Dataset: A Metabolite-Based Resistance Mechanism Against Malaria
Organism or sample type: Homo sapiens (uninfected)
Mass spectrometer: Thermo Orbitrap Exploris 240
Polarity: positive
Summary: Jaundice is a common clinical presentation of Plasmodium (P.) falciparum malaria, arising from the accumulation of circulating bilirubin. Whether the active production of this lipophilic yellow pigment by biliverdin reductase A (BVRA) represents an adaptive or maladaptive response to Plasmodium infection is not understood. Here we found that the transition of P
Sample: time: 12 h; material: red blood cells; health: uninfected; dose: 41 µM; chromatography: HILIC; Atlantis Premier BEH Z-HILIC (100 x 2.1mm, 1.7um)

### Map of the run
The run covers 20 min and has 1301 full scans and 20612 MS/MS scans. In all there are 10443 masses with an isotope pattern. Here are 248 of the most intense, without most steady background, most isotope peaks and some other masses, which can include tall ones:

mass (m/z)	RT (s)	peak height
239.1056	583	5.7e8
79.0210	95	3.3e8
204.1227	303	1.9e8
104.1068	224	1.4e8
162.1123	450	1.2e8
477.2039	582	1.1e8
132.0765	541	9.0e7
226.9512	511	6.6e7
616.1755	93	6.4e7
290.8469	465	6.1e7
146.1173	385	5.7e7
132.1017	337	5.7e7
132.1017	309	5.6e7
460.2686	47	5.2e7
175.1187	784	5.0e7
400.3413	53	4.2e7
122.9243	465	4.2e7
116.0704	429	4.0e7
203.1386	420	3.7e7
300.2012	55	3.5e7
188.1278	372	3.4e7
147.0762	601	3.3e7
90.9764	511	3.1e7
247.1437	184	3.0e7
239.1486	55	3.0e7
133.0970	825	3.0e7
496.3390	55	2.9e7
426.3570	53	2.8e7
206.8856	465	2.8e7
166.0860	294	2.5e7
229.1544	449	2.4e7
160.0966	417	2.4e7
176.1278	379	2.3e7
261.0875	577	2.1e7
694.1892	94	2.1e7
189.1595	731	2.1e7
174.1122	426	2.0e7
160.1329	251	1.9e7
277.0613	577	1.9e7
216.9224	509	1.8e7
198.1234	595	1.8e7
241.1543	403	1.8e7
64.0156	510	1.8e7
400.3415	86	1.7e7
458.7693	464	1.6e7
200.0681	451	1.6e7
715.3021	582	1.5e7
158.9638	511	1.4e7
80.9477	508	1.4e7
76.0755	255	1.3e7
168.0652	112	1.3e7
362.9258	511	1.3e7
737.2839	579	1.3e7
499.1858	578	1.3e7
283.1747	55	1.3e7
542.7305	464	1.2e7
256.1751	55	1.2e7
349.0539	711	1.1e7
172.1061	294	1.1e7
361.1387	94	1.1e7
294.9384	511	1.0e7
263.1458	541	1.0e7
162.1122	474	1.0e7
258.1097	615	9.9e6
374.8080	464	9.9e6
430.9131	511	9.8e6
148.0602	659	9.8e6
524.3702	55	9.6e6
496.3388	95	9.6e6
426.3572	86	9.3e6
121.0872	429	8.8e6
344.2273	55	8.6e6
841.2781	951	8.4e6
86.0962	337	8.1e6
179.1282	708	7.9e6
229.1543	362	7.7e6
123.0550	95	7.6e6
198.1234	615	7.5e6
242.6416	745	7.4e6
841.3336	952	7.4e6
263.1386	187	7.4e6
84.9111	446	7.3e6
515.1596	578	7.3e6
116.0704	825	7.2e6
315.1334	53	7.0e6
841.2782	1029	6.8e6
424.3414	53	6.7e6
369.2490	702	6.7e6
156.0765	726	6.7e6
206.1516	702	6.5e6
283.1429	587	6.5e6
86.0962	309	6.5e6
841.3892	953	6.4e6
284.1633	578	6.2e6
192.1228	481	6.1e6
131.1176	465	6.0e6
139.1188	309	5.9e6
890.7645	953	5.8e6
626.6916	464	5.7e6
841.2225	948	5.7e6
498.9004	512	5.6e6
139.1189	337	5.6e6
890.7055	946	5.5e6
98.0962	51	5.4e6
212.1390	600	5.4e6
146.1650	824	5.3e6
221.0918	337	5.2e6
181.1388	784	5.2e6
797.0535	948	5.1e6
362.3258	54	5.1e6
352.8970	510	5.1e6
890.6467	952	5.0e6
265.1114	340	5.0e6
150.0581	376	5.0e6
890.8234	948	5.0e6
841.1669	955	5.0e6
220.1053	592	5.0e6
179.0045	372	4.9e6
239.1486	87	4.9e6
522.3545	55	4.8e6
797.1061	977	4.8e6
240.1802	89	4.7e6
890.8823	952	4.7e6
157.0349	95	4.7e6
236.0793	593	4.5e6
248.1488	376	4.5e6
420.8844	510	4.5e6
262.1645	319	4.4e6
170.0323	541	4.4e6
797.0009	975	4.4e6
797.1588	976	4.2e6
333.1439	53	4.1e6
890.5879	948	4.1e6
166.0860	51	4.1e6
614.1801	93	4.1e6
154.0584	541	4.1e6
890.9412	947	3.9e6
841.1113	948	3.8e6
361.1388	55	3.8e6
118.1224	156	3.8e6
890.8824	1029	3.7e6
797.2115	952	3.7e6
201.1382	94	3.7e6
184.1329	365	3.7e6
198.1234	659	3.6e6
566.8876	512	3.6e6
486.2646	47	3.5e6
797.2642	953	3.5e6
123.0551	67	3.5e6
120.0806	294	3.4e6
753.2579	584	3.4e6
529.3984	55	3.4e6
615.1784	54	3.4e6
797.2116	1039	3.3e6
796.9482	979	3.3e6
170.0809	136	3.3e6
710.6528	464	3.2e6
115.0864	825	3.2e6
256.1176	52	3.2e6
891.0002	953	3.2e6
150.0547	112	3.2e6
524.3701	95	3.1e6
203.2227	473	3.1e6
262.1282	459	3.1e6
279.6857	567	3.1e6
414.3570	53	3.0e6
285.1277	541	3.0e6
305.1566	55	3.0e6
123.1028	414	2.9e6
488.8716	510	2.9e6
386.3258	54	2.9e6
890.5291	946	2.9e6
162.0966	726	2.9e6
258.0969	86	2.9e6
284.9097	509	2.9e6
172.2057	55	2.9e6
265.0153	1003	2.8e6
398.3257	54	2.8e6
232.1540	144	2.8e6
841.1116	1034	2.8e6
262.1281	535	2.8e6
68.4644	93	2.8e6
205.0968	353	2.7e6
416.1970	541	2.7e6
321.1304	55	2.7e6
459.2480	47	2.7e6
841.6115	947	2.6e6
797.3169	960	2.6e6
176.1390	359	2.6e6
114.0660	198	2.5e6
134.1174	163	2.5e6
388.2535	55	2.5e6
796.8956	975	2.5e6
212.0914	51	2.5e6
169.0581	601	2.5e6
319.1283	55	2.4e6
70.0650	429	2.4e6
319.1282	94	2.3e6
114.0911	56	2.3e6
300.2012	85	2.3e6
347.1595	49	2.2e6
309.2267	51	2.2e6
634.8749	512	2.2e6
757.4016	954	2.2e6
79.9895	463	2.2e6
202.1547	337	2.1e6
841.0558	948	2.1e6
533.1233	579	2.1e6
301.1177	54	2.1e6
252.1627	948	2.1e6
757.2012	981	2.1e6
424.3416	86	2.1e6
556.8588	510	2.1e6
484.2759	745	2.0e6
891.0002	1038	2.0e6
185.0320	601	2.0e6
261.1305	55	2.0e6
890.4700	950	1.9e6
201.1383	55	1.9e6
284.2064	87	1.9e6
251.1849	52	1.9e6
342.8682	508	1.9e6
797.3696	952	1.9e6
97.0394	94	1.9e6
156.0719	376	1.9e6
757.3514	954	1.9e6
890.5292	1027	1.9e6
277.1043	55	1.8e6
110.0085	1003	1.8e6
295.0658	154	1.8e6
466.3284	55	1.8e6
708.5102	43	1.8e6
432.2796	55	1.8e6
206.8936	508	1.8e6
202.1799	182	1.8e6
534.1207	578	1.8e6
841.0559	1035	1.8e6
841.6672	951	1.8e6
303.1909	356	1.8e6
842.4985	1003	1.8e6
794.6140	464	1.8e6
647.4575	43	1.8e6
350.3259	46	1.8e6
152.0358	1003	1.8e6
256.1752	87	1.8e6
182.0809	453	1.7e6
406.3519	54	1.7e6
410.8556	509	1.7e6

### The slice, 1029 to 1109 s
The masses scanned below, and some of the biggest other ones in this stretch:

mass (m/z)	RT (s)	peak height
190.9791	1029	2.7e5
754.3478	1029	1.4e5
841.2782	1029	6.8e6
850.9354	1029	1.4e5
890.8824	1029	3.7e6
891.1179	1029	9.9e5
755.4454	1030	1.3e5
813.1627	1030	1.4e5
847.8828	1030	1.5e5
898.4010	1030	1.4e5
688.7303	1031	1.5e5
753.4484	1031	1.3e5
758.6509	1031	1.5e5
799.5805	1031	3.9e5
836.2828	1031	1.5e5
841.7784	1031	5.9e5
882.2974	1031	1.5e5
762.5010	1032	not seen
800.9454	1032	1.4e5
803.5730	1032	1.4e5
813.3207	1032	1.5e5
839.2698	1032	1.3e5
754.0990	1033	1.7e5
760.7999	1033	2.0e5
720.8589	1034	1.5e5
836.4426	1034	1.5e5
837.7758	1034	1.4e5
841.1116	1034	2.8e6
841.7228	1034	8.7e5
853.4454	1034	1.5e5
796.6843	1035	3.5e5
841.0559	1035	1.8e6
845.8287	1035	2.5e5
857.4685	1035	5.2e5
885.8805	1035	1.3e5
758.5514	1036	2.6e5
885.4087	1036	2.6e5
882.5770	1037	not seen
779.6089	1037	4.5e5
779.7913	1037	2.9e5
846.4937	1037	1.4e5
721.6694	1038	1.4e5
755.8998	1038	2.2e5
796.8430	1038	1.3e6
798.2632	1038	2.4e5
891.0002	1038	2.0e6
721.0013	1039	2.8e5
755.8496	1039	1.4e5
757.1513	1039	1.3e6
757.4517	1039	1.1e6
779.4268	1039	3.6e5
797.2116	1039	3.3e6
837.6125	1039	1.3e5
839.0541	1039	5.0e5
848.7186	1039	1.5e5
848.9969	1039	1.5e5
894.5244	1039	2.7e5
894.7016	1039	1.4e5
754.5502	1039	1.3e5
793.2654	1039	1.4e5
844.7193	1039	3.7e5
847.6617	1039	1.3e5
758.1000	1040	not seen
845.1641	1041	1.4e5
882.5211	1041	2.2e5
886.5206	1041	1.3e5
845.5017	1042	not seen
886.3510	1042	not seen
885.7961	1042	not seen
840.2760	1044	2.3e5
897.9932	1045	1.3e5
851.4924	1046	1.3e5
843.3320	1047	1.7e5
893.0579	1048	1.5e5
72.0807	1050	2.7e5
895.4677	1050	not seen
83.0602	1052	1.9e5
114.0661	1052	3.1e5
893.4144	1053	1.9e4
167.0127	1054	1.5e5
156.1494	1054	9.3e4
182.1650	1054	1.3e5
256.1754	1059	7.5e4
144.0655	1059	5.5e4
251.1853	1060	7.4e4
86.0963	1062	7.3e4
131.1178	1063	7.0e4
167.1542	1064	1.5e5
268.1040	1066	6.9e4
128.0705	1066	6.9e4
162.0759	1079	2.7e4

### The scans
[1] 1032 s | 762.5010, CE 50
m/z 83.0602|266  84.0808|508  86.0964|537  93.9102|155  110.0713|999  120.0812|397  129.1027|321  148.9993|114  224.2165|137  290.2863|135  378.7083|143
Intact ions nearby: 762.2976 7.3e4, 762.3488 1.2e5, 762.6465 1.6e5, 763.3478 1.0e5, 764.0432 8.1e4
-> Small ions: 110.0713 C5H8N3+, 86.0964 C5H12N+, 84.0808 C5H10N+, 83.0602 C4H7N2+. Commonly read as 110.0713 (histidine immonium), 86.0964 (leucine or isoleucine immonium), 84.0808 (lysine or pipecolate immonium), though other structures fit. No confident formula. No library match. The spectrum may be mixed.

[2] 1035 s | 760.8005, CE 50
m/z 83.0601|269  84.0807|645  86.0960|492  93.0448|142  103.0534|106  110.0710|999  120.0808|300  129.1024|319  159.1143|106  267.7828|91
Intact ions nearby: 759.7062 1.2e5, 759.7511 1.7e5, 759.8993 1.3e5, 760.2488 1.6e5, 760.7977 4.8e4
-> Small ions: 129.1024 C6H13N2O+, 120.0808 C8H10N+, 110.0710 C5H8N3+, 93.0448 C5H5N2+, 86.0960 C5H12N+, 84.0807 C5H10N+, 83.0601 C4H7N2+. Commonly read as 120.0808 (phenylalanine immonium), 110.0710 (histidine immonium), 86.0960 (leucine or isoleucine immonium), though other structures fit. No confident formula. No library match. The spectrum may be mixed.

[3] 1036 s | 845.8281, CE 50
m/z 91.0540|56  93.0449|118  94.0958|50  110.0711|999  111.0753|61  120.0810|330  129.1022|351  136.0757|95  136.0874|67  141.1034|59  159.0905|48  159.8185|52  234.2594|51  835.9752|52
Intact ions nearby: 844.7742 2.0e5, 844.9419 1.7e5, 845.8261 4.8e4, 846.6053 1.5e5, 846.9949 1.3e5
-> Small ions: 136.0757 C8H10NO+, 129.1022 C6H13N2O+, 120.0810 C8H10N+, 110.0711 C5H8N3+, 93.0449 C5H5N2+, 91.0540 C7H7+. Commonly read as 120.0810 (phenylalanine immonium), 110.0711 (histidine immonium), though other structures fit. No confident formula. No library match. The spectrum may be mixed.

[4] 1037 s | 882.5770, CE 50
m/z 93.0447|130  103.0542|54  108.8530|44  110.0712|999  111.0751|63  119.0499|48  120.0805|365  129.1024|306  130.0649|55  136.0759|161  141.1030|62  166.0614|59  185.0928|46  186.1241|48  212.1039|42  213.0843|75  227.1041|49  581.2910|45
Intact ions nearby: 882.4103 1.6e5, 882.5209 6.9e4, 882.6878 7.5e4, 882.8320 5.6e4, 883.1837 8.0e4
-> Small ions: 136.0759 C8H10NO+, 130.0649 C9H8N+, 129.1024 C6H13N2O+, 120.0805 C8H10N+, 110.0712 C5H8N3+, 103.0542 C8H7+, 93.0447 C5H5N2+. Commonly read as 136.0759 (tyrosine immonium), 120.0805 (phenylalanine immonium), 110.0712 (histidine immonium), though other structures fit. No confident formula. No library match.

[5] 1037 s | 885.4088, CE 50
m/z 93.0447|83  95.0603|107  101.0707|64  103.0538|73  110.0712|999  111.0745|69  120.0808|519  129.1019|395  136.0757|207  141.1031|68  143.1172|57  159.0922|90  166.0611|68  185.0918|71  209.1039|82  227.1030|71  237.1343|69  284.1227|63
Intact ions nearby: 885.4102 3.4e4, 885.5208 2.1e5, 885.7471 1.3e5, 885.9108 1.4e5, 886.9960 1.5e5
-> Small ions: 136.0757 C8H10NO+, 129.1019 C6H13N2O+, 120.0808 C8H10N+, 110.0712 C5H8N3+, 103.0538 C8H7+, 101.0707 C4H9N2O+, 95.0603 C5H7N2+, 93.0447 C5H5N2+. Commonly read as 136.0757 (tyrosine immonium), 120.0808 (phenylalanine immonium), 110.0712 (histidine immonium), though other structures fit. No confident formula. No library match. The spectrum may be mixed.

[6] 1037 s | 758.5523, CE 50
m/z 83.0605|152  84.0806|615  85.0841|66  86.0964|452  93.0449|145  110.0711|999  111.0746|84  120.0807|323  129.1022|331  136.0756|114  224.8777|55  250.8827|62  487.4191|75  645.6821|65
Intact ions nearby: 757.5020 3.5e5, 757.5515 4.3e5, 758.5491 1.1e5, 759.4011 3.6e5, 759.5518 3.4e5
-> Small ions: 136.0756 C8H10NO+, 129.1022 C6H13N2O+, 120.0807 C8H10N+, 110.0711 C5H8N3+, 93.0449 C5H5N2+, 86.0964 C5H12N+, 84.0806 C5H10N+, 83.0605 C4H7N2+. Commonly read as 120.0807 (phenylalanine immonium), 110.0711 (histidine immonium), 86.0964 (leucine or isoleucine immonium), though other structures fit. No confident formula. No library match. The spectrum may be mixed.

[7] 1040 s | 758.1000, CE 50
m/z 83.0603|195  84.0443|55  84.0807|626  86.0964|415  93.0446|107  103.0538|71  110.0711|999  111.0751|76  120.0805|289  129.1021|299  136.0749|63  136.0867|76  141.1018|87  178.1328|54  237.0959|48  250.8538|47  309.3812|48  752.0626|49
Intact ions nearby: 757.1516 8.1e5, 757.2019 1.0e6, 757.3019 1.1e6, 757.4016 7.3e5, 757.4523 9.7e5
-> Small ions: 141.1018 C7H13N2O+, 136.0867 C7H10N3+, 129.1021 C6H13N2O+, 120.0805 C8H10N+, 110.0711 C5H8N3+, 103.0538 C8H7+, 93.0446 C5H5N2+, 86.0964 C5H12N+, 84.0807 C5H10N+, 84.0443 C4H6NO+, 83.0603 C4H7N2+. Commonly read as 120.0805 (phenylalanine immonium), 110.0711 (histidine immonium), 86.0964 (leucine or isoleucine immonium), though other structures fit. No confident formula. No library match.

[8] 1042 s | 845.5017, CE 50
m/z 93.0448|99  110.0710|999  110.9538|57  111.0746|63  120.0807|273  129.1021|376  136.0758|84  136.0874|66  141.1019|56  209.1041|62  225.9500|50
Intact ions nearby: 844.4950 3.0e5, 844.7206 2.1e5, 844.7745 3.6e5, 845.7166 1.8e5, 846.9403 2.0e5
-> Small ions: 141.1019 C7H13N2O+, 136.0758 C8H10NO+, 129.1021 C6H13N2O+, 120.0807 C8H10N+, 110.0710 C5H8N3+, 93.0448 C5H5N2+. Commonly read as 120.0807 (phenylalanine immonium), 110.0710 (histidine immonium), though other structures fit. No confident formula. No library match.

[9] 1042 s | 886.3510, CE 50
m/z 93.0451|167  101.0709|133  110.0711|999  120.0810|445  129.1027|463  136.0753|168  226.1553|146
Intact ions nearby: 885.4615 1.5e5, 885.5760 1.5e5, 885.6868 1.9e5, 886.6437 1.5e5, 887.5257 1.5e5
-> Small ions: 136.0753 C8H10NO+, 120.0810 C8H10N+, 110.0711 C5H8N3+, 101.0709 C4H9N2O+, 93.0451 C5H5N2+. Commonly read as 136.0753 (tyrosine immonium), 120.0810 (phenylalanine immonium), 110.0711 (histidine immonium), though other structures fit. No confident formula. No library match.

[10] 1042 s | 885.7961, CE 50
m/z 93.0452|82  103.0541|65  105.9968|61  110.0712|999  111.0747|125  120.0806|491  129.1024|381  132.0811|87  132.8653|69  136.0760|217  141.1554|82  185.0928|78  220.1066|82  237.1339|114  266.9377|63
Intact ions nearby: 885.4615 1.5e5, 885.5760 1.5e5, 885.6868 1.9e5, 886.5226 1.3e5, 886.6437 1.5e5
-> Small ions: 136.0760 C8H10NO+, 132.0811 C9H10N+, 129.1024 C6H13N2O+, 120.0806 C8H10N+, 110.0712 C5H8N3+, 103.0541 C8H7+. Commonly read as 136.0760 (tyrosine immonium), 120.0806 (phenylalanine immonium), 110.0712 (histidine immonium), though other structures fit. No confident formula. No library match.

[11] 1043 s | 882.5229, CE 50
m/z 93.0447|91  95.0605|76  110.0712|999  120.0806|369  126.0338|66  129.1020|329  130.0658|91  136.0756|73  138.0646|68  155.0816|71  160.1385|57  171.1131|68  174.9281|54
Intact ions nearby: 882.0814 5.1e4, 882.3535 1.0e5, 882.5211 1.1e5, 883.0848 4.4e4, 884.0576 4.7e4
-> Small ions: 171.1131 C8H15N2O2+, 155.0816 C7H11N2O2+, 136.0756 C8H10NO+, 129.1020 C6H13N2O+, 120.0806 C8H10N+, 110.0712 C5H8N3+, 95.0605 C5H7N2+, 93.0447 C5H5N2+. Commonly read as 120.0806 (phenylalanine immonium), 110.0712 (histidine immonium), though other structures fit. No confident formula. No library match. The spectrum may be mixed.

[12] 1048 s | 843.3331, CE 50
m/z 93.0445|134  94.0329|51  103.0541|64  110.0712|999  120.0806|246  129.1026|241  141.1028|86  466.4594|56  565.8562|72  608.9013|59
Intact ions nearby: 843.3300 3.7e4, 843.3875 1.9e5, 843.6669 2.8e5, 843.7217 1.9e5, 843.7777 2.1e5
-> Small ions: 129.1026 C6H13N2O+, 120.0806 C8H10N+, 110.0712 C5H8N3+, 103.0541 C8H7+, 93.0445 C5H5N2+. Commonly read as 120.0806 (phenylalanine immonium), 110.0712 (histidine immonium), though other structures fit. No confident formula. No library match. The spectrum may be mixed.

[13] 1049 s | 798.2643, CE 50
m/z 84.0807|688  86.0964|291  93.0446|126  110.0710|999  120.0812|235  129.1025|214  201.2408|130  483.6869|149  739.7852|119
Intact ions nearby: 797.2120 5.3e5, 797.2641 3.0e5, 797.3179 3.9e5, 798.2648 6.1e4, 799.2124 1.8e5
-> Small ions: 129.1025 C6H13N2O+, 110.0710 C5H8N3+, 93.0446 C5H5N2+, 86.0964 C5H12N+, 84.0807 C5H10N+. Commonly read as 110.0710 (histidine immonium), 86.0964 (leucine or isoleucine immonium), 84.0807 (lysine or pipecolate immonium), though other structures fit. No confident formula. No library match. The spectrum may be mixed.

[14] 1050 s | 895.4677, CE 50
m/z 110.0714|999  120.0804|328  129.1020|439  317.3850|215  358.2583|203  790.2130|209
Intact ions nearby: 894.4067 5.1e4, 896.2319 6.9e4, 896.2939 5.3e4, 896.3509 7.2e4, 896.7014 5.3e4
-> Small ions: 129.1020 C6H13N2O+, 120.0804 C8H10N+, 110.0714 C5H8N3+. Commonly read as 120.0804 (phenylalanine immonium), 110.0714 (histidine immonium), though other structures fit. No confident formula. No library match.

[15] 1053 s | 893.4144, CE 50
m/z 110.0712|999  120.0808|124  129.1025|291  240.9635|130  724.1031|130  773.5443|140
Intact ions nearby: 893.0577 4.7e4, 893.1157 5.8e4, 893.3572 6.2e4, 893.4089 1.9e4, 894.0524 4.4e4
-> Small ions: 129.1025 C6H13N2O+, 120.0808 C8H10N+, 110.0712 C5H8N3+. Commonly read as 110.0712 (histidine immonium), though other structures fit. No confident formula. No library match. The spectrum may be mixed.

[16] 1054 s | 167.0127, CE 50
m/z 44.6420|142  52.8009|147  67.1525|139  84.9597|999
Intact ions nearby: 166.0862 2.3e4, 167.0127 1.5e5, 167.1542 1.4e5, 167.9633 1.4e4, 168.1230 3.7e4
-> Reads as inorganic or metal-containing ion. This scan alone may not settle the call. Confidence 0.78.

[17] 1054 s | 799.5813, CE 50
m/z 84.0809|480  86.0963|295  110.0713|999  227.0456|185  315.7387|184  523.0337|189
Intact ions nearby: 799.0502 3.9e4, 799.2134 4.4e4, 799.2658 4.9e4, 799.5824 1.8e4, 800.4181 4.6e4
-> Small ions: 110.0713 C5H8N3+, 86.0963 C5H12N+, 84.0809 C5H10N+. Commonly read as 110.0713 (histidine immonium), 86.0963 (leucine or isoleucine immonium), 84.0809 (lysine or pipecolate immonium), though other structures fit. No confident formula. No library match. The spectrum may be mixed.

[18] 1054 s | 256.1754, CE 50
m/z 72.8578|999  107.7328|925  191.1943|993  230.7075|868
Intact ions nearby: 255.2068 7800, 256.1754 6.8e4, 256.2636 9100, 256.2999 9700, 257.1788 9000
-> Tentative composition C10H26NO6+. Another ion of the same compound would help confirm this. Much of the strong signal is not assigned to this ion.

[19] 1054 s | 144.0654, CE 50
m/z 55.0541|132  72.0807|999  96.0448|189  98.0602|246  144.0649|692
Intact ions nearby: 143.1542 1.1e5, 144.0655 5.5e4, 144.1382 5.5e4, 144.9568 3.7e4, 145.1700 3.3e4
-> Ion C6H10NO3+, likely [M+H]+ of C6H9NO3; structure open. Confidence 0.86. The spectrum may be mixed.
Peak assignments:
- m/z 144.0649 C6H10NO3+ (precursor)
- m/z 98.0602 C5H8NO+ (loss of CH2O2)
- m/z 96.0448 C5H6NO+ (loss of CH4O2)
- m/z 72.0807 C4H10N+ (loss of C2O3)
- m/z 55.0541 C4H7+ (loss of C2H3NO3)
Candidates for C6H9NO3 [M+H]+, with the chance of each:
- Trimethadione, CN1C(=O)OC(C)(C)C1=O, p=0.38
- 4-propyl-1,3-oxazolidine-2,5-dione, CCCC1NC(=O)OC1=O, p=0.03
- not listed, p=0.59

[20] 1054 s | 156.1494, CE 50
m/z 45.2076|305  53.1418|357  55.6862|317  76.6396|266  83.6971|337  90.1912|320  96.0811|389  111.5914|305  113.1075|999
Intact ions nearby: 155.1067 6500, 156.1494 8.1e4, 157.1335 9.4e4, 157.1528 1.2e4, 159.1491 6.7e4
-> Ion C8H18N3+, likely [M+H]+ of C8H17N3; structure open. Much of the strong signal is not assigned to this ion.

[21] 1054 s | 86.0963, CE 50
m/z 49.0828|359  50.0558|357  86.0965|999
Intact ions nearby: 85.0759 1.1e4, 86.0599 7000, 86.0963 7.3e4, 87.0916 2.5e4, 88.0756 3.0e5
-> Composition C5H12N+; not identified further. This scan alone may not settle the call.

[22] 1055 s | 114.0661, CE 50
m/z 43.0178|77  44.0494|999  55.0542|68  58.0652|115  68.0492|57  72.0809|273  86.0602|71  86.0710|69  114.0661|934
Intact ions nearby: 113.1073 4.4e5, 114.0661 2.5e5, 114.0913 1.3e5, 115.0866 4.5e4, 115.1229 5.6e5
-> Likely Creatinine, CN1CC(=O)NC1=N (C4H7N3O, [M+H]+). Confidence 0.87. Class: Carboxylic acids and derivatives.
Peak assignments:
- m/z 114.0661 C4H8N3O+ (precursor)
- m/z 86.0710 C3H8N3+ (loss of CO)
- m/z 58.0652 C3H8N+ (loss of CN2O)
- m/z 44.0494 C2H6N+ (loss of C2H2N2O)
- m/z 43.0178 C2H3O+ (loss of C2H5N3)
Candidates for C4H7N3O [M+H]+, with the chance of each:
- Creatinine, CN1CC(=O)NC1=N, p=0.87
- not listed, p=0.13

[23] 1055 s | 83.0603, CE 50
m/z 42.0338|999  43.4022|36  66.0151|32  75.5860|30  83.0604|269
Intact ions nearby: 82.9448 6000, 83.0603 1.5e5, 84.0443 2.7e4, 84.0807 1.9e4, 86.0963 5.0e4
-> Composition C4H7N2+; not identified further. This scan alone may not settle the call. Confidence 0.98.
Peak assignments:
- m/z 83.0604 C4H7N2+ (precursor)
- m/z 42.0338 C2H4N+ (loss of C2H3N)

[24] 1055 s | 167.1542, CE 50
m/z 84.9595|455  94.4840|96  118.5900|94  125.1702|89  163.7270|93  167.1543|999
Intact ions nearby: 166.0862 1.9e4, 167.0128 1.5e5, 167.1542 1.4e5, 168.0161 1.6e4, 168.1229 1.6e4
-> Tentative composition C10H19N2+. This scan alone may not settle the call. The spectrum may be mixed.

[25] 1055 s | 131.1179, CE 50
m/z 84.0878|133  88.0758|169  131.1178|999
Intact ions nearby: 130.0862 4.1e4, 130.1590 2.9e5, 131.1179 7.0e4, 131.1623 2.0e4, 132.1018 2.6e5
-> Ion C6H15N2O+, likely [M+H]+ of C6H14N2O; structure open. This scan alone may not settle the call. Confidence 0.82.
Peak assignments:
- m/z 131.1178 C6H15N2O+ (precursor)
- m/z 88.0758 C4H10NO+ (loss of C2H5N)
Candidates for C6H14N2O [M+H]+, with the chance of each:
- 1-Piperazineethanol, OCCN1CCNCC1, p=0.23
- not listed, p=0.77

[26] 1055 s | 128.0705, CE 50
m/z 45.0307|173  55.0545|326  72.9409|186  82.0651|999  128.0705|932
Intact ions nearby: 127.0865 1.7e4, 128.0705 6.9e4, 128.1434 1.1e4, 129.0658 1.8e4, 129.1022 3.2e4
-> Ion C6H10NO2+, likely [M+H]+ of C6H9NO2; structure open. Confidence 0.79.
Peak assignments:
- m/z 128.0705 C6H10NO2+ (precursor)
- m/z 82.0651 C5H8N+ (loss of CH2O2)
- m/z 55.0545 C4H7+ (loss of C2H3NO2)
Candidates for C6H9NO2 [M+H]+, with the chance of each:
- 4-Methylene-proline, C=C1CNC(C(=O)O)C1, p=0.25
- 2,3,4,5-tetrahydropyridine-2-carboxylic acid, O=C(O)C1CCCC=N1, p=0.07
- [(2R)-4-methylidenepyrrolidin-2-yl] formate, C=C1CNC(OC=O)C1, p=0.04
- not listed, p=0.64

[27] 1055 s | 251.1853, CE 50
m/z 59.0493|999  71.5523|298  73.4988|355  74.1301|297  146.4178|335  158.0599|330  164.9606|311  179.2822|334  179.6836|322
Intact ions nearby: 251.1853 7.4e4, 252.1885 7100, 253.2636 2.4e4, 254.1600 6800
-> Tentative composition C12H27O5+. This scan alone may not settle the call. Much of the strong signal is not assigned to this ion.

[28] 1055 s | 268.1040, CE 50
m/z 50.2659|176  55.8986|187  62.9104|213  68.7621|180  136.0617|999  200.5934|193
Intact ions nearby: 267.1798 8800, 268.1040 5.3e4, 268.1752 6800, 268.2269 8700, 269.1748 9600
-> Tentative composition C10H14N5O4+. This scan alone may not settle the call. Confidence 0.90.
Peak assignments:
- m/z 136.0617 C5H6N5+
Candidates for C10H13N5O4 [M+H]+, with the chance of each:
- 2-(hydroxymethyl)-5-(2-imino-1H-purin-9-yl)oxolane-3,4-diol, N=c1nc2c(c[nH]1)ncn2C1OC(CO)C(O)C1O, p=0.12
- Adenosine, Nc1ncnc2c1ncn2C1OC(CO)C(O)C1O, p=0.04
- 2-(6-aminopurin-9-yl)oxane-3,4,5-triol, Nc1ncnc2c1ncn2C1OCC(O)C(O)C1O, p=0.03
- not listed, p=0.81

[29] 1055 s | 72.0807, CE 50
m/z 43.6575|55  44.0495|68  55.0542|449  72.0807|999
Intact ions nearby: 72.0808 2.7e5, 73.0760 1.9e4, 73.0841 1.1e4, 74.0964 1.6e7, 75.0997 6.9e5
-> Ion C4H10N+, likely [M+H]+ of C4H9N; structure open. Confidence 0.88.
Peak assignments:
- m/z 72.0807 C4H10N+ (precursor)
- m/z 55.0542 C4H7+ (loss of NH3)
- m/z 44.0495 C2H6N+ (loss of C2H4)
Candidates, with the chance of each:
- Pyrrolidine, C1CCNC1 as [M+H]+, p=0.22
- 1-aminobutan-2-ol, CCC(O)CN as [M+H-H2O]+, p=0.03
- not listed, p=0.75

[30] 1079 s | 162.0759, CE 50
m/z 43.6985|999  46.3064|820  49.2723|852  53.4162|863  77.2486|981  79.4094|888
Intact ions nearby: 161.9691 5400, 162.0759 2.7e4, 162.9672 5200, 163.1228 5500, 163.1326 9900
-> Composition C6H12NO4+; not identified further. Another ion of the same compound would help confirm this. Much of the strong signal is not assigned to this ion.

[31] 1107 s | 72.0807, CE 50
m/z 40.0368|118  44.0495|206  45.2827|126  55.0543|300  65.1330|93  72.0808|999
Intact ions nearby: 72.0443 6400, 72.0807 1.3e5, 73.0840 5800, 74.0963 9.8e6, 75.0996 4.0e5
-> Ion C4H10N+, likely [M+H]+ of C4H9N; structure open. Confidence 0.91.
Peak assignments:
- m/z 72.0808 C4H10N+ (precursor)
- m/z 55.0543 C4H7+ (loss of NH3)
- m/z 44.0495 C2H6N+ (loss of C2H4)

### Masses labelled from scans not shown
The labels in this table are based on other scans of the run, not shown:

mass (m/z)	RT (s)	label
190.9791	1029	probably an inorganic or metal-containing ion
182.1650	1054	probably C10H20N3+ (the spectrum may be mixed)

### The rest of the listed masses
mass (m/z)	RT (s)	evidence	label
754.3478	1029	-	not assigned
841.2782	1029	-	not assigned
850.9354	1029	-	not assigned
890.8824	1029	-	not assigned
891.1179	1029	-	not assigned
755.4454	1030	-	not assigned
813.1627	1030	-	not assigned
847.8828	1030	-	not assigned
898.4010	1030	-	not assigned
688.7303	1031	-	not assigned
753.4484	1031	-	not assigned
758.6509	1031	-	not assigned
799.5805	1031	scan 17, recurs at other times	not assigned (perhaps background, or a peak's tail)
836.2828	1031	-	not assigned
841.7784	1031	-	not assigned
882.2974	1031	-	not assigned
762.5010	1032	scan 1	not assigned
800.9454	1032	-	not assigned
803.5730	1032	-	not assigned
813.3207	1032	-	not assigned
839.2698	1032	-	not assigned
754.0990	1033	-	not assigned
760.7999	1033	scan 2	not assigned
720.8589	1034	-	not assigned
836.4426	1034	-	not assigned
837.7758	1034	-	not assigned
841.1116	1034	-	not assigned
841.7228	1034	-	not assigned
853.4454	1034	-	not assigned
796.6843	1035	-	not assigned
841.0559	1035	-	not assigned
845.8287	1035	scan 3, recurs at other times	not assigned (perhaps background, or a peak's tail)
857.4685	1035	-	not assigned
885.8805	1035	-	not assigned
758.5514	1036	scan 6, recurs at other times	not assigned (perhaps background, or a peak's tail)
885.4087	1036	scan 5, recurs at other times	not assigned (perhaps background, or a peak's tail)
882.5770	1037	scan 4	not assigned
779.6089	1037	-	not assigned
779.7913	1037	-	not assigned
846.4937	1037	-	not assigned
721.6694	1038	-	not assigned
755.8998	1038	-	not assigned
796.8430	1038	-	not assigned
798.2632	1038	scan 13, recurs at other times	not assigned (perhaps background, or a peak's tail)
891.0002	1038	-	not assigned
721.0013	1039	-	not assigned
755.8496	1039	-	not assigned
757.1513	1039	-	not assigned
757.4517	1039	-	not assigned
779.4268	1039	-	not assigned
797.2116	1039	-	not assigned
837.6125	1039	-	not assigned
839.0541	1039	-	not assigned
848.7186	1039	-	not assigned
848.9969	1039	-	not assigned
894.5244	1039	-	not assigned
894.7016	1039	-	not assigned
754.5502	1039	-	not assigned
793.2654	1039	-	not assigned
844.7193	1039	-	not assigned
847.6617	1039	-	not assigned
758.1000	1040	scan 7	not assigned
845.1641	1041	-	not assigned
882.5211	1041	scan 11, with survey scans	probably an isotope peak of 882.1871
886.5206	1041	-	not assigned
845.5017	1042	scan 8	not assigned
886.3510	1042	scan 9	not assigned
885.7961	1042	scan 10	not assigned
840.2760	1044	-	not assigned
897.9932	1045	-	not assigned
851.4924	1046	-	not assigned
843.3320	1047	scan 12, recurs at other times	not assigned (perhaps background, or a peak's tail)
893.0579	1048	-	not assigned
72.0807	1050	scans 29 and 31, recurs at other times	probably C4H9N [M+H]+ (perhaps background, or a peak's tail)
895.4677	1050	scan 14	not assigned
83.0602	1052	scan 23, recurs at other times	probably C4H7N2+ (perhaps background, or a peak's tail)
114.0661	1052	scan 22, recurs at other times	likely Creatinine, C4H7N3O [M+H]+ (perhaps background, or a peak's tail)
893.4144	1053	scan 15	not assigned
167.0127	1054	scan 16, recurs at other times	probably an inorganic or metal-containing ion (perhaps background, or a peak's tail)
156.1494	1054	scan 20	probably C8H17N3 [M+H]+ (the spectrum may be mixed)
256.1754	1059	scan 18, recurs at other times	tentatively C10H26NO6+ (the spectrum may be mixed) (perhaps background, or a peak's tail)
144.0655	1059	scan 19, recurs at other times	probably C6H9NO3 [M+H]+ (the spectrum may be mixed) (perhaps background, or a peak's tail)
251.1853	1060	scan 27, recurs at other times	tentatively C12H27O5+ (the spectrum may be mixed) (perhaps background, or a peak's tail)
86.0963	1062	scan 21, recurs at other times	probably C5H12N+ (perhaps background, or a peak's tail)
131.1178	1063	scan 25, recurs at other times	probably C6H14N2O [M+H]+ (perhaps background, or a peak's tail)
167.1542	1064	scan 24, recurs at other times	tentatively C10H19N2+ (the spectrum may be mixed) (perhaps background, or a peak's tail)
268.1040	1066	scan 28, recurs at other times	tentatively C10H14N5O4+ (perhaps background, or a peak's tail)
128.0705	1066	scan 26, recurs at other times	probably C6H9NO2 [M+H]+ (perhaps background, or a peak's tail)
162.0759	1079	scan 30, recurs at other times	probably C6H12NO4+ (the spectrum may be mixed) (perhaps background, or a peak's tail)